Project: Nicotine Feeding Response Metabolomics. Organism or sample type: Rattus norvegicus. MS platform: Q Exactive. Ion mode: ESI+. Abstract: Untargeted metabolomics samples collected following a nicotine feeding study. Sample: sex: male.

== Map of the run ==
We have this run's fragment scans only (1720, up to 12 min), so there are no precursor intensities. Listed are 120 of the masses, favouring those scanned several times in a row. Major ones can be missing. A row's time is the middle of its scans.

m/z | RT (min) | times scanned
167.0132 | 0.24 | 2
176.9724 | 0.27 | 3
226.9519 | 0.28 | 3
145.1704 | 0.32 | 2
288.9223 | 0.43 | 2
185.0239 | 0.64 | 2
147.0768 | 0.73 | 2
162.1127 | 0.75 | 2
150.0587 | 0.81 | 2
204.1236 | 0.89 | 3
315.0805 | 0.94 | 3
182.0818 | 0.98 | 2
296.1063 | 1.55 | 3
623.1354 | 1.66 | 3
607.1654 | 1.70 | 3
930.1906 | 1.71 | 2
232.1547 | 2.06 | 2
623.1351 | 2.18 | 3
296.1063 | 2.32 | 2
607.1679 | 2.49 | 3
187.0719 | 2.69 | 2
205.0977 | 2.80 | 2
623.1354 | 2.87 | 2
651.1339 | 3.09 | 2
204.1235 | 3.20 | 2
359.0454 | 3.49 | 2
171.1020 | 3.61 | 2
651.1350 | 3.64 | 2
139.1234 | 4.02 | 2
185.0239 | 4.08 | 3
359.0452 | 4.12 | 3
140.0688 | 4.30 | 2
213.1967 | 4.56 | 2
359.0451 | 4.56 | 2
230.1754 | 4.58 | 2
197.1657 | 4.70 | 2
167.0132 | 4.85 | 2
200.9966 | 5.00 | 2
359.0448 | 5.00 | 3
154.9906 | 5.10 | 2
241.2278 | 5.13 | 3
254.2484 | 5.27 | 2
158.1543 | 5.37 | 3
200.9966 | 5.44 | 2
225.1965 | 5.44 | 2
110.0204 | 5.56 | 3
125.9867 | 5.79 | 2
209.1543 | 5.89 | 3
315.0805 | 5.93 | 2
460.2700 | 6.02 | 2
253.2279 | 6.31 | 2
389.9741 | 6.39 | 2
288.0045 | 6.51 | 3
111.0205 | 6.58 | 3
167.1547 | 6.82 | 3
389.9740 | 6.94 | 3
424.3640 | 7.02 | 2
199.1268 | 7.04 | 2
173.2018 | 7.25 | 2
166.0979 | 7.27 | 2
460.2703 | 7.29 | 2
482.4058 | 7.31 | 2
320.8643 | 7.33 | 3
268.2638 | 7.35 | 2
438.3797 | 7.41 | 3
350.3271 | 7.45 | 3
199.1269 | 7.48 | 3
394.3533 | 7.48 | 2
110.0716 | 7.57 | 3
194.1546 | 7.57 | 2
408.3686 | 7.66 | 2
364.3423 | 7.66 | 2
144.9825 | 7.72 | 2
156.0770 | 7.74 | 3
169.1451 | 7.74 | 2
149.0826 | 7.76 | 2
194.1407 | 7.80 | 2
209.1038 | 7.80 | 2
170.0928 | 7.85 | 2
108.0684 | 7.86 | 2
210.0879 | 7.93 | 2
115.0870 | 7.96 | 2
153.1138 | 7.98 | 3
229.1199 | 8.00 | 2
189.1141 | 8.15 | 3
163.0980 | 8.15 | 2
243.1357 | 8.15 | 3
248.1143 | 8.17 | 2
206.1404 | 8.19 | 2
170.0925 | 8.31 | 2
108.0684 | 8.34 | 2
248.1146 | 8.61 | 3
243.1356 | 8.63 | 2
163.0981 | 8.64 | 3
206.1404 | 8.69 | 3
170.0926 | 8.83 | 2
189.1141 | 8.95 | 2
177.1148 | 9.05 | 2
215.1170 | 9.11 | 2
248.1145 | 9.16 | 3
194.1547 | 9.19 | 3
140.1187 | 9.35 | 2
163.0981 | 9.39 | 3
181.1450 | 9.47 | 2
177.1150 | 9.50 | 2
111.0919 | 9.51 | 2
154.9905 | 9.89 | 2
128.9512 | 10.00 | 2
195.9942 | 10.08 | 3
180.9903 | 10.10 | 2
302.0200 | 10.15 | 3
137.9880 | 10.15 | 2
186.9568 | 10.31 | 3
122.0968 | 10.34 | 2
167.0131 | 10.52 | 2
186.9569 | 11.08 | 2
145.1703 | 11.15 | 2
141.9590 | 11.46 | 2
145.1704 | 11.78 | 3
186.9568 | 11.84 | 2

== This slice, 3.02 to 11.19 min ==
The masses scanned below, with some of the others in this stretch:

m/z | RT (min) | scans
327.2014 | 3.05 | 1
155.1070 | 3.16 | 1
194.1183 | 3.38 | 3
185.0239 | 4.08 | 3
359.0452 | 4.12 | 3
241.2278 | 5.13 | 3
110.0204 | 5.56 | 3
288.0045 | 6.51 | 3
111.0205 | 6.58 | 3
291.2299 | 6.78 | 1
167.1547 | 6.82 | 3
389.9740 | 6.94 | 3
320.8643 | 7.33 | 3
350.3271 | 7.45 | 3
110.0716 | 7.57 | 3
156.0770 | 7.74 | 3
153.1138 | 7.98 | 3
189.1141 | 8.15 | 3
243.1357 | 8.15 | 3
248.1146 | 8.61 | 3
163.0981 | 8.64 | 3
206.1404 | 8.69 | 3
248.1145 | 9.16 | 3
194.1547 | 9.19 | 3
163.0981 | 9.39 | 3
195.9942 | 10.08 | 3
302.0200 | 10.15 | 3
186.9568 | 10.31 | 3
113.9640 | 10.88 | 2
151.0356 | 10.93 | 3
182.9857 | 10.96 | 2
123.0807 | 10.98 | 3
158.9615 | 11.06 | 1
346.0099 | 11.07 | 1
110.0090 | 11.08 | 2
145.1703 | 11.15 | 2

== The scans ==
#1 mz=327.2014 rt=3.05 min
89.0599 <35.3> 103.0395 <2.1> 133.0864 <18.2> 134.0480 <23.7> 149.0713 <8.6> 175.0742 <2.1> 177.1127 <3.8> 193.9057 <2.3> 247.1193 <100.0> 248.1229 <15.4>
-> [M+H]+ of C14H30O8: heptaethylene glycol, OCCOCCOCCOCCOCCOCCOCCO. Class: Organooxygen compounds.
Structure candidates for C14H30O8 [M+H]+, most likely first:
90% heptaethylene glycol, OCCOCCOCCOCCOCCOCCOCCO
10% none of these
Peak formulas, by exact mass:
247.1193: C11H19O6+
133.0864: C6H13O3+ (*CCOCCOCCO)
89.0599: C4H9O2+ (*CCOCCO)

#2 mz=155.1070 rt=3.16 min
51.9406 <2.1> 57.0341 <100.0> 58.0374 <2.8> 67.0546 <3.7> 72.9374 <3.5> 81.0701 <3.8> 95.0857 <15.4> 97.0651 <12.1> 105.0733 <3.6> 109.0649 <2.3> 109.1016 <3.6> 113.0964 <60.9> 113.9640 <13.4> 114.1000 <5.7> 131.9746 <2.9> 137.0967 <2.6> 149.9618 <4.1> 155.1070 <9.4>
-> C9H15O2+; most likely C9H14O2 as [M+H]+. No structure assigned. Class: Organooxygen compounds.
Structure candidates for C9H14O2 [M+H]+, most likely first:
26% non-3-ene-2,7-dione, CCC(=O)CCC=CC(C)=O
15% 4-methyloct-3-ene-2,6-dione, CCC(=O)CC(C)=CC(C)=O
5% 4-methyloct-4-ene-3,6-dione, CCC(=O)C=C(C)C(=O)CC
54% none of these
Peak formulas, by exact mass:
155.1070: C9H15O2+ (precursor)
113.0964: C7H13O+ (loss of C2H2O)
97.0651: C6H9O+ (loss of C3H6O)
95.0857: C7H11+ (loss of C2H4O2)
57.0341: C3H5O+ (loss of C6H10O)

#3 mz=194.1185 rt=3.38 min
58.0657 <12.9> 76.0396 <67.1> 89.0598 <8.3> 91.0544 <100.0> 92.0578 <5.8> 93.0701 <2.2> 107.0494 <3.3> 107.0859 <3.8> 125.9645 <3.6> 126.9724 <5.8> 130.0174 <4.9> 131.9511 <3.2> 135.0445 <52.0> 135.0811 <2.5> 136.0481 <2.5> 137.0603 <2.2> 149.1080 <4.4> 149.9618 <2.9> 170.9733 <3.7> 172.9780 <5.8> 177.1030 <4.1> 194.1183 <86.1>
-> The ion is C11H16NO2+.
Peak formulas, by exact mass:
194.1183: C11H16NO2+ (precursor)
135.0445: C8H7O2+ (loss of C3H9N)
91.0544: C7H7+ (loss of C4H9NO2)
76.0396: C2H6NO2+ (loss of C9H10)
58.0657: C3H8N+ (loss of C8H8O2)

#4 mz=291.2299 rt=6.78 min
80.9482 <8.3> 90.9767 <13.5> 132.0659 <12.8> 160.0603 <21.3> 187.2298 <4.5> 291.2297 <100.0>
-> The ion is C17H32NaO2+. This ion alone may not settle the call.

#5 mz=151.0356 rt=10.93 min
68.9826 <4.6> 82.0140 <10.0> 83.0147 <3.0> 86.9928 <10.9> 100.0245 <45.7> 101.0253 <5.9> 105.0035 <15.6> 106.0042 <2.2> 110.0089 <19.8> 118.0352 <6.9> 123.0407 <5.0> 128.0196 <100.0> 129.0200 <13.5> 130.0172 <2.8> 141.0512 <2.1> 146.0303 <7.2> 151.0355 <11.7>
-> Reads as magnesium adduct ion (MgC5H7N2O2+).

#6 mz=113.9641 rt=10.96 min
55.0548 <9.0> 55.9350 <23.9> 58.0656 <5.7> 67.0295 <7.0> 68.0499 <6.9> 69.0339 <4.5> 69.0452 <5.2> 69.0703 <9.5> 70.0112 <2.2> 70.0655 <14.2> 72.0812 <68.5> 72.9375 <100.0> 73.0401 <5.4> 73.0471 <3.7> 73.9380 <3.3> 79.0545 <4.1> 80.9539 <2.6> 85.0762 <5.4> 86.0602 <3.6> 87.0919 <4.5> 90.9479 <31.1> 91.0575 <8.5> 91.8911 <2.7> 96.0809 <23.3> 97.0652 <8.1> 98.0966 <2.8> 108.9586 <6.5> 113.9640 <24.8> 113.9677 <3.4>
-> Reads as iron adduct ion (FeC2H4NO+). A better scan would help confirm this.

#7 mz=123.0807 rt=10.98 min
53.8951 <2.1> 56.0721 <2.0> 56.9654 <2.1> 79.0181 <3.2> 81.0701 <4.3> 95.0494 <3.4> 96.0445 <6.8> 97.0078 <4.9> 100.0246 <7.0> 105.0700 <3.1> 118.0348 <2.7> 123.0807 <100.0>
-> C8H11O+; most likely C8H10O as [M+H]+. No structure assigned.

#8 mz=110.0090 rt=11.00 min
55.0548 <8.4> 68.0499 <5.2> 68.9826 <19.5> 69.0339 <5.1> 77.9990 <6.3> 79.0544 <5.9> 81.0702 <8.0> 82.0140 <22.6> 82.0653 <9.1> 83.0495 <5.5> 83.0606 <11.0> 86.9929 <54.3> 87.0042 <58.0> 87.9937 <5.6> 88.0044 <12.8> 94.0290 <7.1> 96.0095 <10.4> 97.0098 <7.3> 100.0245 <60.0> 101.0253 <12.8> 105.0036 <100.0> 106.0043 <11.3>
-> Reads as magnesium adduct ion (MgC3H4NO2+).

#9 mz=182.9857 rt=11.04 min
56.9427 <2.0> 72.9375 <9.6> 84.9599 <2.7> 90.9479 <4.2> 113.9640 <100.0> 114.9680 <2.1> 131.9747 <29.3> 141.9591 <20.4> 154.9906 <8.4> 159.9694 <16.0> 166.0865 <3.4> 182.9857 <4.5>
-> Reads as inorganic or metal-containing ion.

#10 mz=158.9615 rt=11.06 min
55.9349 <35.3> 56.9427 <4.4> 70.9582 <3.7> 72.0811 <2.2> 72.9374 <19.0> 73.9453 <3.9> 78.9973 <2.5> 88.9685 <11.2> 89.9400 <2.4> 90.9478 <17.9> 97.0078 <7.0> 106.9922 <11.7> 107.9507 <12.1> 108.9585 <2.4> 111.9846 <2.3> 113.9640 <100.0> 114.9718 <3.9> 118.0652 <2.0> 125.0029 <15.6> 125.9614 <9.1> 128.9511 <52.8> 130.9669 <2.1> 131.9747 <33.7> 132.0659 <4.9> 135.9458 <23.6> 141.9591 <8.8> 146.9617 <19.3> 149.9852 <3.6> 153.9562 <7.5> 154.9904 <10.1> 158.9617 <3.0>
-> Reads as salt cluster ion.

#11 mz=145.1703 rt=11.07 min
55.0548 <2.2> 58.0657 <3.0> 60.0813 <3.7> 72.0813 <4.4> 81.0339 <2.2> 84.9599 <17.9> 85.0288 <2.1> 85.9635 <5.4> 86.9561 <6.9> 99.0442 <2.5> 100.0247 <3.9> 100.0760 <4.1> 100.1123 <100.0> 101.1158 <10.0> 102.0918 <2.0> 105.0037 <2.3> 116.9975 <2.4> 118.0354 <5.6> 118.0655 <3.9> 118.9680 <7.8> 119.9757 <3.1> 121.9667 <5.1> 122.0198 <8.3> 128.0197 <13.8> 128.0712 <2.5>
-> C8H21N2+; most likely C8H20N2 as [M+H]+. No structure assigned.
Peak formulas, by exact mass:
100.1123: C6H14N+ (loss of C2H7N)
72.0813: C4H10N+ (loss of C4H11N)

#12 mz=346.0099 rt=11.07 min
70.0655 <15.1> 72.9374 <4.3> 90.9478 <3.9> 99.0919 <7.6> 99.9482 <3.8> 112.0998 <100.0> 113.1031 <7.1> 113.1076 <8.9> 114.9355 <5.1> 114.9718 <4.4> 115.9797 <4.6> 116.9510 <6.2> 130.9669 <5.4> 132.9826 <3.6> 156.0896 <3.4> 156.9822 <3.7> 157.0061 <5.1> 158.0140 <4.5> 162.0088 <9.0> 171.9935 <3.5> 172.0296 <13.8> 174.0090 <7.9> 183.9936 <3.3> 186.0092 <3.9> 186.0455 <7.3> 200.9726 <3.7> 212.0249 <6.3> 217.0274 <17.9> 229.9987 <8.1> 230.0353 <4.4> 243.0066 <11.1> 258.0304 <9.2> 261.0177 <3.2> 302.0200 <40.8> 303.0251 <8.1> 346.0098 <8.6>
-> Losses from the precursor: CO2 to 302.0200. Fragments with one fitting formula: 113.1076 C6H13N2+, 99.0919 C5H11N2+, 70.0655 C4H8N+. No formula scored well. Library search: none.

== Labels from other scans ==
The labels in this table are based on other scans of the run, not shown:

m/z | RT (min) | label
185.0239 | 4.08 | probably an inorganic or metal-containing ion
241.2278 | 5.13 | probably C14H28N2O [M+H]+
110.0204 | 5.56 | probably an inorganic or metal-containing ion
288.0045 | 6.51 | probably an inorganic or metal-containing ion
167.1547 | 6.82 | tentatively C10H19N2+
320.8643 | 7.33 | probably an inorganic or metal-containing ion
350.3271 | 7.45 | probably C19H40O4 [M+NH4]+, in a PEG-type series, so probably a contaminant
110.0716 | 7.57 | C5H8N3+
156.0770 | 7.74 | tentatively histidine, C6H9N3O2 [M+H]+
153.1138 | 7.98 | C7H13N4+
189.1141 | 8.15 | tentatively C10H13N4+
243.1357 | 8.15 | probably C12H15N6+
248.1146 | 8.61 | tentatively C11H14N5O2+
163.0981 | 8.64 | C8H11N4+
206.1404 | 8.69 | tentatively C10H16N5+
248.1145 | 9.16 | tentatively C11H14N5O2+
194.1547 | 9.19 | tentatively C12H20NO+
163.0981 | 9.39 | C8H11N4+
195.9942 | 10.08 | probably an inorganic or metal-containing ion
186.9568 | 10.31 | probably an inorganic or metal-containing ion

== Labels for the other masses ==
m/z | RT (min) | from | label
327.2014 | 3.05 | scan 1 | heptaethylene glycol, C14H30O8 [M+H]+, usually a lab contaminant
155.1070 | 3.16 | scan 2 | probably C9H14O2 [M+H]+
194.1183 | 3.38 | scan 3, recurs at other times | C11H16NO2+ (perhaps background, or a peak's tail)
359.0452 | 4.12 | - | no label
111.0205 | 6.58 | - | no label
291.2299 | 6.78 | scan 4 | probably C17H32NaO2+
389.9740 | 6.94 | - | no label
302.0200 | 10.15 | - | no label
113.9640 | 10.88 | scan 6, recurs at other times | probably an iron adduct ion (perhaps background, or a peak's tail)
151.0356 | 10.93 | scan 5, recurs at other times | probably a magnesium adduct ion (perhaps background, or a peak's tail)
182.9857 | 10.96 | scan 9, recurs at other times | probably an inorganic or metal-containing ion (perhaps background, or a peak's tail)
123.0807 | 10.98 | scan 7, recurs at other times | probably C8H10O [M+H]+ (perhaps background, or a peak's tail)
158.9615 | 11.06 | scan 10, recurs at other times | probably a salt cluster ion (perhaps background, or a peak's tail)
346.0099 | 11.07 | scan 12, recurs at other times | no label (perhaps background, or a peak's tail)
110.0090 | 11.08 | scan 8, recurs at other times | probably a magnesium adduct ion (perhaps background, or a peak's tail)
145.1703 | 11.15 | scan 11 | probably C8H20N2 [M+H]+